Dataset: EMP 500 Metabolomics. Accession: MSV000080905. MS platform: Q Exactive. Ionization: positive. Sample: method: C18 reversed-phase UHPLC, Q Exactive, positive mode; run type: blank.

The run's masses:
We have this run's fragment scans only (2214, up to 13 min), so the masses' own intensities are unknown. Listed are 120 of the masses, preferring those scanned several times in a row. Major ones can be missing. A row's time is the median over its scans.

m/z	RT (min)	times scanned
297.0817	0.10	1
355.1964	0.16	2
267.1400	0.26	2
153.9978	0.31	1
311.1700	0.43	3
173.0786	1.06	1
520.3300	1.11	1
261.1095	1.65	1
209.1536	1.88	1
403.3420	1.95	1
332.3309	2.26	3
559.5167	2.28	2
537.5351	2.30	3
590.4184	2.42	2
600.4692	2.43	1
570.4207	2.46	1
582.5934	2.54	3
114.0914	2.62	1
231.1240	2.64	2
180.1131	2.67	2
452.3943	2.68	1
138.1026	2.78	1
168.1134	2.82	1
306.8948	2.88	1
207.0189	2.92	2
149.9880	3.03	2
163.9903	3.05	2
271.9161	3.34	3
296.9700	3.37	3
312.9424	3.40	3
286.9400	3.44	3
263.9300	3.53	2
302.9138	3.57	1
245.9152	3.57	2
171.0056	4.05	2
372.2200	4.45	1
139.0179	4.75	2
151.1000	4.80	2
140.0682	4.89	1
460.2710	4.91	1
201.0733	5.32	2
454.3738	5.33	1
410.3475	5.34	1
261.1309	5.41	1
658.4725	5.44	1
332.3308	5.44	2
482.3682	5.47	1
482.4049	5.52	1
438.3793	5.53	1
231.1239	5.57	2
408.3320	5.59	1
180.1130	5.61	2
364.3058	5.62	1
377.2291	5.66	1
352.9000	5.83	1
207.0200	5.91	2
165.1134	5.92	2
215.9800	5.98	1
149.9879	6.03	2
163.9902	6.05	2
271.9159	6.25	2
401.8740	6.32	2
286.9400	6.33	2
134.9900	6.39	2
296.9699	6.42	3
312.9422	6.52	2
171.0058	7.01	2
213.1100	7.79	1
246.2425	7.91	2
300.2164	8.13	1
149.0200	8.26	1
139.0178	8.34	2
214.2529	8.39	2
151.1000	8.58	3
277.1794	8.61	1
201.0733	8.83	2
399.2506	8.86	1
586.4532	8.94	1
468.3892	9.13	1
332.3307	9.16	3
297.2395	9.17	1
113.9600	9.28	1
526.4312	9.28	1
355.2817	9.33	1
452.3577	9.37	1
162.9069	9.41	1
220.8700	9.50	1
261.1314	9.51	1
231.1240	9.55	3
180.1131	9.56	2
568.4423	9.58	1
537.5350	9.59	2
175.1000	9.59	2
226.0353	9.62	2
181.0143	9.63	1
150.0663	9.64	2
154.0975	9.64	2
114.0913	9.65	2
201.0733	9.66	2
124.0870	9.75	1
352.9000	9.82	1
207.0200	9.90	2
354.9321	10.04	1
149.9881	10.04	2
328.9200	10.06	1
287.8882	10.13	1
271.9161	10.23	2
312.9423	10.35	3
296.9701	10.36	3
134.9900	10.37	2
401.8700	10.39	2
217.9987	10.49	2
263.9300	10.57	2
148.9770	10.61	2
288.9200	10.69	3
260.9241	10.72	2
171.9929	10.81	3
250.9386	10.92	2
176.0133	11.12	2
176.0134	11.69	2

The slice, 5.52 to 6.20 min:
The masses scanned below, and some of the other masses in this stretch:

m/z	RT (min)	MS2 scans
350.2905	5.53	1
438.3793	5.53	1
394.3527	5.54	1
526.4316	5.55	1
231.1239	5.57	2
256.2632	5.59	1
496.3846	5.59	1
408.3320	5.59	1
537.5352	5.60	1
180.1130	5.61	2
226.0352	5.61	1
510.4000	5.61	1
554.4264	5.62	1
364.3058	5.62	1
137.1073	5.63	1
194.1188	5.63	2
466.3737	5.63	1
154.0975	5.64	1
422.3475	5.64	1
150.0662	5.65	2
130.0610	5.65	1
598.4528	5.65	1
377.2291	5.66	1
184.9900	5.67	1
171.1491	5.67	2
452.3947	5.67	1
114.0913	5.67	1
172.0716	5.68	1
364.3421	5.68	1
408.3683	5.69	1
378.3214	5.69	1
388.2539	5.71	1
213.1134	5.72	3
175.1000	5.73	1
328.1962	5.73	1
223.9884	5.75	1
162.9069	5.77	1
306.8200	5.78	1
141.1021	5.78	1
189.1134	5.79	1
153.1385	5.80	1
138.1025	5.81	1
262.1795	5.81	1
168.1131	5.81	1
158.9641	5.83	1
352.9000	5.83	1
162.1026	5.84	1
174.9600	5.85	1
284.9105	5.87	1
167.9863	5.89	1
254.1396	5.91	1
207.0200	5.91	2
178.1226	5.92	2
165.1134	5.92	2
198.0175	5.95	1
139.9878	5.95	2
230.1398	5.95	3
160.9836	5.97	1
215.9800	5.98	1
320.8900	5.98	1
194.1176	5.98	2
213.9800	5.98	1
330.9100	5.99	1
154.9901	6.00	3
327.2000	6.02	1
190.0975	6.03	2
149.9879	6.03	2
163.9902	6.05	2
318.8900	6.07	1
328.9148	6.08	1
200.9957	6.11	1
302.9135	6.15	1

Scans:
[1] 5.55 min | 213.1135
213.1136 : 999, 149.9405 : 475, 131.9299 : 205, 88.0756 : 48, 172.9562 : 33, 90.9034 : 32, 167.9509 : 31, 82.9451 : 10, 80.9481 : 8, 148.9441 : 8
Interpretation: Reads as inorganic or metal-containing ion. Estimated probability 0.80.

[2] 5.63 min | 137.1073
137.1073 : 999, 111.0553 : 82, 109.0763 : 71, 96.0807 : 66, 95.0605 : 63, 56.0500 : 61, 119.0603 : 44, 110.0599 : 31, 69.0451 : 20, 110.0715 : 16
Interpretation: The ion is C8H13N2+. Estimated probability 0.98.
Annotated peaks: 137.1073: C8H13N2+ (precursor); 109.0763: C6H9N2+ (loss of C2H4); 96.0807: C6H10N+ (loss of C2H3N); 95.0605: C5H7N2+ (loss of C3H6); 69.0451: C3H5N2+ (loss of C5H8); 56.0500: C3H6N+ (loss of C5H7N)

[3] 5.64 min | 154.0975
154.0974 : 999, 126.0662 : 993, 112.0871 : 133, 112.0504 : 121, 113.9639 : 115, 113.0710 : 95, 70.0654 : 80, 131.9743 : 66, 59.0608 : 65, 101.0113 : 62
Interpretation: C7H12N3O+; most likely C7H11N3O as [M+H]+. No structure assigned. Estimated probability 0.85.
Possible structures for C7H11N3O [M+H]+ (probability): N-Acetylhistamine, CC(=O)NCCc1c[nH]cn1, p=0.11; something else, p=0.89
Annotated peaks: 154.0974: C7H12N3O+ (precursor); 126.0662: C5H8N3O+ (loss of C2H4); 113.0710: C5H9N2O+ (loss of C2H3N); 112.0871: C5H10N3+ (loss of C2H2O); 112.0504: C4H6N3O+ (loss of C3H6); 70.0654: C4H8N+ (loss of C3H4N2O); 59.0608: C2H7N2+ (loss of C5H5NO)

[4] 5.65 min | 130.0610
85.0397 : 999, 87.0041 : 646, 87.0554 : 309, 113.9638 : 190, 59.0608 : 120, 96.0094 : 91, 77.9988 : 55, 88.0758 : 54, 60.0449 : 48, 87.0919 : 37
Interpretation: C4H8N3O2+; most likely C4H7N3O2 as [M+H]+. No structure assigned. Estimated probability 0.85.
Annotated peaks: 87.0554: C3H7N2O+ (loss of HNCO); 85.0397: C3H5N2O+ (loss of CH3NO); 60.0449: C2H6NO+ (loss of C2H2N2O); 59.0608: C2H7N2+ (loss of C2HNO2)

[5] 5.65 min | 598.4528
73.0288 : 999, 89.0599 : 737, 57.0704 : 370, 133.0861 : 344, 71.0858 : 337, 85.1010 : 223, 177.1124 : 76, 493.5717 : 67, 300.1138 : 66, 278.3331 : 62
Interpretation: Tentative composition C30H64NO10+. Estimated probability 0.60.
Possible structures for C30H60O10 [M+NH4]+ (probability): CCCCCCCCCCCCCC(=O)OCCOCCOCCOCCOCCOCCOCCOCCO, p=0.08; CCCCCCCCCCCCOCCOCCOCCOCCOCCOCCOCCOCCOC(C)=O, p=0.03; something else, p=0.89
Annotated peaks: 177.1124: C8H17O4+; 133.0861: C6H13O3+; 89.0599: C4H9O2+; 85.1010: C6H13+; 73.0288: C3H5O2+; 71.0858: C5H11+; 57.0704: C4H9+

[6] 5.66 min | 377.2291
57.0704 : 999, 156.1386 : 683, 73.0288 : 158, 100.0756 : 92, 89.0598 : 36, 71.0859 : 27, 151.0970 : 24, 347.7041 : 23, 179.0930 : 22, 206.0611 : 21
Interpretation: Ranked ion formulas (unconfirmed): C17H33N2O7+ 0.17.

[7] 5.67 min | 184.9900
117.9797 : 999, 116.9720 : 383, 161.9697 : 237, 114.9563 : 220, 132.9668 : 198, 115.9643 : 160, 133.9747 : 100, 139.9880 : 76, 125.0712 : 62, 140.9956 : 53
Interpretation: Reads as inorganic or metal-containing ion. Estimated probability 0.80.

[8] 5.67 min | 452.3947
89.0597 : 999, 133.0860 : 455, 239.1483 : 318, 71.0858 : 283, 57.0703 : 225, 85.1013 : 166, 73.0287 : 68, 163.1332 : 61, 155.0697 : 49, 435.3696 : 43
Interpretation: Tentatively CCCCCCCCCCCCCCOCCOCCOCCOCCOCCO or a related isomer (C24H50O6, [M+NH4]+). Estimated probability 0.52. Likely class: Organooxygen compounds.
Possible structures for C24H50O6 [M+NH4]+ (probability): CCCCCCCCCCCCCCOCCOCCOCCOCCOCCO, p=0.42; something else, p=0.58
Annotated peaks: 435.3696: C24H51O6+ (loss of NH3); 239.1483: C10H23O6+; 163.1332: C8H19O3+; 155.0697: C8H11O3+; 85.1013: C6H13+; 73.0287: C3H5O2+; 71.0858: C5H11+; 57.0703: C4H9+

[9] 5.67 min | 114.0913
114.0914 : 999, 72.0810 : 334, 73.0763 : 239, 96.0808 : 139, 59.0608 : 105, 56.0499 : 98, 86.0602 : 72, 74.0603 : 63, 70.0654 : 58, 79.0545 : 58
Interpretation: C6H12NO+; most likely C6H11NO as [M+H]+. No structure assigned. Estimated probability 0.77.
Possible structures for C6H11NO [M+H]+ (probability): Caprolactam, OC1=NCCCCC1, p=0.12; 3-iminohexan-2-one, CCCC(=N)C(C)=O, p=0.07; 4-iminohexan-2-one, CCC(=N)CC(C)=O, p=0.04; something else, p=0.77
Annotated peaks: 114.0914: C6H12NO+ (precursor); 96.0808: C6H10N+ (loss of H2O); 86.0602: C4H8NO+ (loss of C2H4); 79.0545: C6H7+ (loss of H2O + NH3); 74.0603: C3H8NO+ (loss of C3H4); 72.0810: C4H10N+ (loss of C2H2O); 70.0654: C4H8N+ (loss of C2H4O); 56.0499: C3H6N+ (loss of C3H6O)

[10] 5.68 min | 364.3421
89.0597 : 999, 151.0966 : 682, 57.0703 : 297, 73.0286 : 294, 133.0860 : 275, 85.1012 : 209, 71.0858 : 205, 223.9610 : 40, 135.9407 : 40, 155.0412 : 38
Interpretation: Tentatively 2-[2-(2-tetradecoxyethoxy)ethoxy]ethanol, CCCCCCCCCCCCCCOCCOCCOCCO or a related isomer (C20H42O4, [M+NH4]+). Estimated probability 0.53.
Possible structures for C20H42O4 [M+NH4]+ (probability): 2-[2-(2-tetradecoxyethoxy)ethoxy]ethanol, CCCCCCCCCCCCCCOCCOCCOCCO, p=0.41; something else, p=0.59
Annotated peaks: 151.0966: C6H15O4+; 85.1012: C6H13+; 73.0286: C3H5O2+; 71.0858: C5H11+; 57.0703: C4H9+

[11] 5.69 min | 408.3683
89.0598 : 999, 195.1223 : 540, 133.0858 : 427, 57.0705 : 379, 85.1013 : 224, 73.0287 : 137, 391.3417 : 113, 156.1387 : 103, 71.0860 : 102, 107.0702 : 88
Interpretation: Tentatively 2-[2-[2-(2-tetradecoxyethoxy)ethoxy]ethoxy]ethanol, CCCCCCCCCCCCCCOCCOCCOCCOCCO or a related isomer (C22H46O5, [M+NH4]+). Estimated probability 0.52.
Possible structures for C22H46O5 [M+NH4]+ (probability): 2-[2-[2-(2-tetradecoxyethoxy)ethoxy]ethoxy]ethanol, CCCCCCCCCCCCCCOCCOCCOCCOCCO, p=0.39; something else, p=0.61
Annotated peaks: 391.3417: C22H47O5+ (loss of NH3); 195.1223: C8H19O5+; 156.1387: C9H18NO+; 107.0702: C4H11O3+; 85.1013: C6H13+; 73.0287: C3H5O2+; 71.0860: C5H11+; 57.0705: C4H9+

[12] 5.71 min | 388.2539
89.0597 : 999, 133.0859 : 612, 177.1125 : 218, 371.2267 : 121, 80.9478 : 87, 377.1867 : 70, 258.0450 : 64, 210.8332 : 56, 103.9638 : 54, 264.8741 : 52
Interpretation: Tentatively Octaethylene glycol, OCCOCCOCCOCCOCCOCCOCCOCCO (C16H34O9, [M+NH4]+). Estimated probability 0.52.
Possible structures for C16H34O9 [M+NH4]+ (probability): Octaethylene glycol, OCCOCCOCCOCCOCCOCCOCCOCCO, p=0.52; something else, p=0.48
Annotated peaks: 371.2267: C16H35O9+ (loss of NH3); 177.1125: C8H17O4+; 133.0859: C6H13O3+; 89.0597: C4H9O2+

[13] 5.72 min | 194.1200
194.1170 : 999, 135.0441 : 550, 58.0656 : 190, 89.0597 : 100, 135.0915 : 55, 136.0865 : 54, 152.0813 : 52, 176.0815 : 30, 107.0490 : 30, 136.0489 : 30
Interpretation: C11H16NO2+; most likely C11H15NO2 as [M+H]+. No structure assigned. Estimated probability 0.88.
Annotated peaks: 194.1170: C11H16NO2+ (precursor); 135.0441: C8H7O2+ (loss of C3H9N); 107.0490: C7H7O+ (loss of C4H9NO); 58.0656: C3H8N+

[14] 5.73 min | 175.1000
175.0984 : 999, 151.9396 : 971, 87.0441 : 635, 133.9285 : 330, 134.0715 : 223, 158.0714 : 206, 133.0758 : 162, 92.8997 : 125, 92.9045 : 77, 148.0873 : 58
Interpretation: Unknown.

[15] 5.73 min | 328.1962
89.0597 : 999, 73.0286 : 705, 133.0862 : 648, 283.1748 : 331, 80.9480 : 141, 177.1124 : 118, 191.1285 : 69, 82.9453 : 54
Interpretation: Tentatively O=COCCOCCOCCOCCOCCOCCO or a related isomer (C13H26O8, [M+NH4]+). Estimated probability 0.52. Likely class: Carboxylic acids and derivatives.
Possible structures for C13H26O8 [M+NH4]+ (probability): O=COCCOCCOCCOCCOCCOCCO, p=0.44; something else, p=0.56
Annotated peaks: 283.1748: C12H27O7+ (loss of CH3NO); 191.1285: C9H19O4+; 177.1124: C8H17O4+; 133.0862: C6H13O3+; 89.0597: C4H9O2+; 73.0286: C3H5O2+

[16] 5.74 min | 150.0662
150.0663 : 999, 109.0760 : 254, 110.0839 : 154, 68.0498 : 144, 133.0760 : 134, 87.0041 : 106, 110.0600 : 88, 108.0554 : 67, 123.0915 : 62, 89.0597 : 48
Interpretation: Tentative composition C7H8N3O+.

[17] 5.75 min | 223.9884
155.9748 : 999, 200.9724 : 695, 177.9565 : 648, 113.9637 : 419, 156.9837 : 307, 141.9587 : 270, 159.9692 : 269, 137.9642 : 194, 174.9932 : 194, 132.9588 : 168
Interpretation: Reads as inorganic or metal-containing ion. Estimated probability 0.80.

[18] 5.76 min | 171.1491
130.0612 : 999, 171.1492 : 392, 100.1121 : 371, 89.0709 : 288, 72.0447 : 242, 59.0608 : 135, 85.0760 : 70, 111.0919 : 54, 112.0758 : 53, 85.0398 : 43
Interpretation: C9H19N2O+; most likely C9H18N2O as [M+H]+. No structure assigned. Estimated probability 0.89.
Possible structures for C9H18N2O [M+H]+ (probability): 3-amino-N-cyclohexylpropanamide, NCCC(=O)NC1CCCCC1, p=0.11; 3-amino-N-(1-methylcyclopentyl)propanamide, CC1(NC(=O)CCN)CCCC1, p=0.05; 2-amino-N-cyclohexylpropanamide, CC(N)C(=O)NC1CCCCC1, p=0.03; 3-Cyclohexyl-1,1-dimethylurea, CN(C)C(=O)NC1CCCCC1, p=0.03; something else, p=0.78
Annotated peaks: 171.1492: C9H19N2O+ (precursor); 112.0758: C6H10NO+ (loss of C3H9N); 111.0919: C6H11N2+ (loss of C3H8O); 100.1121: C6H14N+ (loss of C3H5NO); 89.0709: C3H9N2O+ (loss of C6H10); 85.0760: C4H9N2+ (loss of C5H10O); 85.0398: C3H5N2O+ (loss of C6H14); 72.0447: C3H6NO+ (loss of C6H13N); 59.0608: C2H7N2+

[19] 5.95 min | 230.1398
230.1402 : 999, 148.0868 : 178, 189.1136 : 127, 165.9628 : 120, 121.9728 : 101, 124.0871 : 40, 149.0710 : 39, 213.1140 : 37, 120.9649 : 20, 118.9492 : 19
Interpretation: Tentative composition C12H16N5+. Estimated probability 0.79. Likely class: Diazines. A better scan would help confirm this.
Annotated peaks: 230.1402: C12H16N5+ (precursor); 213.1140: C12H13N4+ (loss of NH3); 189.1136: C10H13N4+ (loss of C2H3N); 148.0868: C8H10N3+ (loss of C4H6N2); 124.0871: C6H10N3+

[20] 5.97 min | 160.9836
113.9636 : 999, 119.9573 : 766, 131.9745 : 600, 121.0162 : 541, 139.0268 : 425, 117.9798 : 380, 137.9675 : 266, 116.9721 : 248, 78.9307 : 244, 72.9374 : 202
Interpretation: Reads as inorganic or metal-containing ion. Estimated probability 0.80.

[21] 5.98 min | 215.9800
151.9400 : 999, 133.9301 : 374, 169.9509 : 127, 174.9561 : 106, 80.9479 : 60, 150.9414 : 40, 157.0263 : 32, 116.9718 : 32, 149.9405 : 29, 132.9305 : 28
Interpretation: Reads as inorganic or metal-containing ion. Estimated probability 0.80.

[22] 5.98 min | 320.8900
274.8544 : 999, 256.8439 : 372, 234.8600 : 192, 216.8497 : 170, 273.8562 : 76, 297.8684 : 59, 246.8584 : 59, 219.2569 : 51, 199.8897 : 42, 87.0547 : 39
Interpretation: Reads as inorganic or metal-containing ion. Estimated probability 0.80.

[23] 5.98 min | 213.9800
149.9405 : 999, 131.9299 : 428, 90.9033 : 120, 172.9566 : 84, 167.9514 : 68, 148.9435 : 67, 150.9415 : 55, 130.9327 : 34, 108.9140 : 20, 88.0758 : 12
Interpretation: Reads as inorganic or metal-containing ion. Estimated probability 0.80.

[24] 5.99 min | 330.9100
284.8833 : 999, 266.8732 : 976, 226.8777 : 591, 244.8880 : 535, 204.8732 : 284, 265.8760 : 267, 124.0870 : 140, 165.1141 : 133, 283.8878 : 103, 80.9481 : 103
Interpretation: Reads as inorganic or metal-containing ion. Estimated probability 0.80.

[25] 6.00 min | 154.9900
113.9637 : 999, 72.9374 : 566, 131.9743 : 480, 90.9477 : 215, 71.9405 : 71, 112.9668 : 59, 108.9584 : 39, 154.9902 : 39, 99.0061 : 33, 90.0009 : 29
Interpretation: Reads as inorganic or metal-containing ion. Estimated probability 0.80.

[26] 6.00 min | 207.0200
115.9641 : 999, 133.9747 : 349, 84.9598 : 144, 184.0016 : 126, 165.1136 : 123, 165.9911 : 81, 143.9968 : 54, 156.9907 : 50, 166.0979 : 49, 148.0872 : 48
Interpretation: Reads as inorganic or metal-containing ion. A better scan would help confirm this. Estimated probability 0.78.

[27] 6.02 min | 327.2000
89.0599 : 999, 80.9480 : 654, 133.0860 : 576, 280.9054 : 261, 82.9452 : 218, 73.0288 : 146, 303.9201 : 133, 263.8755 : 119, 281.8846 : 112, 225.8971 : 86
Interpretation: C14H30O8, seen as [M+H]+; assigned to heptaethylene glycol, OCCOCCOCCOCCOCCOCCOCCO. A better scan would help confirm this. Estimated probability 0.92.
Possible structures for C14H30O8 [M+H]+ (probability): heptaethylene glycol, OCCOCCOCCOCCOCCOCCOCCO, p=0.92; something else, p=0.08
Annotated peaks: 133.0860: C6H13O3+ (*CCOCCOCCO); 89.0599: C4H9O2+ (*CCOCCO); 73.0288: C3H5O2+

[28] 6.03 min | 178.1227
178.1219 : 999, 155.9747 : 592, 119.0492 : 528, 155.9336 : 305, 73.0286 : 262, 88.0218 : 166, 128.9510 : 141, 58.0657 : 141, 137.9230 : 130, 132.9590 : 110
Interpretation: The ion is C11H16NO+.

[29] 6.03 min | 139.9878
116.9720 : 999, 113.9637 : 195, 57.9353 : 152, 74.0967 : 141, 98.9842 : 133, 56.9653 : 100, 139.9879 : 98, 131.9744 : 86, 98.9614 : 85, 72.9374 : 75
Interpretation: Reads as inorganic or metal-containing ion. Estimated probability 0.80.

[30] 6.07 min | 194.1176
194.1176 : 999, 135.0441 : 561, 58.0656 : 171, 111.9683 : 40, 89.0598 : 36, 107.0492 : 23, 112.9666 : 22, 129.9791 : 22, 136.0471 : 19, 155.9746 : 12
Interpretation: Tentatively (4-carboxyphenyl)methyl-trimethylazanium, C[N+](C)(C)Cc1ccc(C(=O)O)cc1 (C11H16NO2, [M]+). Estimated probability 0.58.
Possible structures for C11H16NO2 [M]+ (probability): (4-carboxyphenyl)methyl-trimethylazanium, C[N+](C)(C)Cc1ccc(C(=O)O)cc1, p=0.58; (3-carboxyphenyl)methyl-trimethylazanium, C[N+](C)(C)Cc1cccc(C(=O)O)c1, p=0.06; something else, p=0.36
Annotated peaks: 194.1176: C11H16NO2+ (precursor); 135.0441: C8H7O2+ (loss of C3H9N); 107.0492: C7H7O+ (loss of C4H9NO); 58.0656: C3H8N+

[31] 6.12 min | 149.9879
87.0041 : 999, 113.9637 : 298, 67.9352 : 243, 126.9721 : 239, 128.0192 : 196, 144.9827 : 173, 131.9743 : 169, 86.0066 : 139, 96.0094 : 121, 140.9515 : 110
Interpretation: Reads as inorganic or metal-containing ion. A better scan would help confirm this. Estimated probability 0.78.

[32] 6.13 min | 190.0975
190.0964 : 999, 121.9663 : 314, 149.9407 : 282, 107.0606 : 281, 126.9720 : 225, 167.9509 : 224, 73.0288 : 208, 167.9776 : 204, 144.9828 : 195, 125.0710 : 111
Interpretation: The ion is C10H12N3O+. A better scan would help confirm this.

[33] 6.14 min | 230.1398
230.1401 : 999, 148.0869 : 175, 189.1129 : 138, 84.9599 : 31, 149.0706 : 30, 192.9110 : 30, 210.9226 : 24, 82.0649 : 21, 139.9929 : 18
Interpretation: Tentative composition C12H16N5+. Estimated probability 0.66.
Annotated peaks: 230.1401: C12H16N5+ (precursor); 189.1129: C10H13N4+ (loss of C2H3N); 149.0706: C6H7N5+•; 148.0869: C8H10N3+ (loss of C4H6N2); 82.0649: C5H8N+

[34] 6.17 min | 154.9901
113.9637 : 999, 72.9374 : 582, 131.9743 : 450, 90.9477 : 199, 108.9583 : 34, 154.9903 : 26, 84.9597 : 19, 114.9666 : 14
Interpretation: Reads as inorganic or metal-containing ion. Estimated probability 0.80.

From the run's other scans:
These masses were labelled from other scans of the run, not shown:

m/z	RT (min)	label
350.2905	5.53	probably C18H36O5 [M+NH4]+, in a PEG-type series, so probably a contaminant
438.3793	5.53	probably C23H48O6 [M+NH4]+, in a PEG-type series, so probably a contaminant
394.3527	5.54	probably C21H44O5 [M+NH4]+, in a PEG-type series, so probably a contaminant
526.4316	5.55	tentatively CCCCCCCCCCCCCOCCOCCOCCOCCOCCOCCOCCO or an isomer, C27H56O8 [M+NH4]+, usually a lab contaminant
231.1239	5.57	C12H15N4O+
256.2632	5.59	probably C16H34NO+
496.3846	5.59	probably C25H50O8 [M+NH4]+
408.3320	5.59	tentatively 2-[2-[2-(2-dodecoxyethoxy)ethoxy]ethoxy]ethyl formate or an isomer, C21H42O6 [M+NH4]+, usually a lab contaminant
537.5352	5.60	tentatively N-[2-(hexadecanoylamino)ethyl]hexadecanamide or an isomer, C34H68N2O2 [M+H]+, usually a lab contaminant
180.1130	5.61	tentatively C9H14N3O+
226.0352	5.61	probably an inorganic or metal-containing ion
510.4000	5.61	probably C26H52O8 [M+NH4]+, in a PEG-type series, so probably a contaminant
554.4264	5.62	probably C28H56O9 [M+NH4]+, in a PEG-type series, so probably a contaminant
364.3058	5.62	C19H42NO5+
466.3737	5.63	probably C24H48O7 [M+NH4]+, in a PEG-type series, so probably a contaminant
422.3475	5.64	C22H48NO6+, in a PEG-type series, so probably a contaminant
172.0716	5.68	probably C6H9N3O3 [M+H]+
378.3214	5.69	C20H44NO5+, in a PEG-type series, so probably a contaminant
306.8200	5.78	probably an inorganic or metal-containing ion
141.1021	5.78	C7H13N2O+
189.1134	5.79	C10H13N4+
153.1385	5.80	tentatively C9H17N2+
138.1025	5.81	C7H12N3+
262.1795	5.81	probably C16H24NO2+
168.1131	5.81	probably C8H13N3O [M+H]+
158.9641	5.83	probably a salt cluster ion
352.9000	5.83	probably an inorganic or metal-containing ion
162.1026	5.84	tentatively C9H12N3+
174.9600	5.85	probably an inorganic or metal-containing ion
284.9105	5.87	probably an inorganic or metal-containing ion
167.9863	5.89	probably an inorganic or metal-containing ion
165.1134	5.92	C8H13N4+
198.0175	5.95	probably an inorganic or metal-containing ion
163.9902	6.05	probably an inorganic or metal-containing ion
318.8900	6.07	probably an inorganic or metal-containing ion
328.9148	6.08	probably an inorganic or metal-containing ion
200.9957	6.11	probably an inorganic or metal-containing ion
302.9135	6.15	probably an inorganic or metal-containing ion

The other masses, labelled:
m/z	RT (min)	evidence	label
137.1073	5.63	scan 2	C8H13N2+
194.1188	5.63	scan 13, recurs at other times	probably C11H15NO2 [M+H]+ (perhaps background, or a peak's tail)
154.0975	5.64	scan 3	probably C7H11N3O [M+H]+
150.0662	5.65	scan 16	tentatively C7H8N3O+
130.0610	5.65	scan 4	probably C4H7N3O2 [M+H]+
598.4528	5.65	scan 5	tentatively C30H64NO10+, in a PEG-type series, so probably a contaminant
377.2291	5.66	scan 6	unlabelled
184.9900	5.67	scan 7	probably an inorganic or metal-containing ion
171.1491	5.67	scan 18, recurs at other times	probably C9H18N2O [M+H]+ (perhaps background, or a peak's tail)
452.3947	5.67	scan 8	tentatively CCCCCCCCCCCCCCOCCOCCOCCOCCOCCO or an isomer, C24H50O6 [M+NH4]+, usually a lab contaminant
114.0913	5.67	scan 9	probably C6H11NO [M+H]+
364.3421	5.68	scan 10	tentatively 2-[2-(2-tetradecoxyethoxy)ethoxy]ethanol or an isomer, C20H42O4 [M+NH4]+, usually a lab contaminant
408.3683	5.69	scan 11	tentatively 2-[2-[2-(2-tetradecoxyethoxy)ethoxy]ethoxy]ethanol or an isomer, C22H46O5 [M+NH4]+, usually a lab contaminant
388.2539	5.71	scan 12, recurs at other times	tentatively Octaethylene glycol, C16H34O9 [M+NH4]+, usually a lab contaminant (perhaps background, or a peak's tail)
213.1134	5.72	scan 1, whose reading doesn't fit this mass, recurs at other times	unlabelled (perhaps background, or a peak's tail)
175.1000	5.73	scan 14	unlabelled
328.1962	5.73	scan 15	tentatively O=COCCOCCOCCOCCOCCOCCO or an isomer, C13H26O8 [M+NH4]+, usually a lab contaminant
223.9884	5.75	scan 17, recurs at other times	probably an inorganic or metal-containing ion (perhaps background, or a peak's tail)
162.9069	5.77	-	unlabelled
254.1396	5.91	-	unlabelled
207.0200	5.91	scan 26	probably an inorganic or metal-containing ion
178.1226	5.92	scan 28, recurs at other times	probably C11H16NO+ (perhaps background, or a peak's tail)
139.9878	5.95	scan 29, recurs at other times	probably an inorganic or metal-containing ion (perhaps background, or a peak's tail)
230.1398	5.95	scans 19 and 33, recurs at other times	tentatively C12H16N5+ (perhaps background, or a peak's tail)
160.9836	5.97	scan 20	probably an inorganic or metal-containing ion
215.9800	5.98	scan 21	probably an inorganic or metal-containing ion
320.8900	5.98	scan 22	probably an inorganic or metal-containing ion
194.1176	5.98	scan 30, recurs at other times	tentatively (4-carboxyphenyl)methyl-trimethylazanium, C11H16NO2 [M]+, usually a lab contaminant (perhaps background, or a peak's tail)
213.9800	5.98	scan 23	probably an inorganic or metal-containing ion
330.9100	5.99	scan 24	probably an inorganic or metal-containing ion
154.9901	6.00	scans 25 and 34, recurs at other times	probably an inorganic or metal-containing ion (perhaps background, or a peak's tail)
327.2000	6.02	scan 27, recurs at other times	likely heptaethylene glycol, C14H30O8 [M+H]+, usually a lab contaminant (perhaps background, or a peak's tail)
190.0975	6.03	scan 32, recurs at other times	probably C10H12N3O+ (perhaps background, or a peak's tail)
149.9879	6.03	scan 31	probably an inorganic or metal-containing ion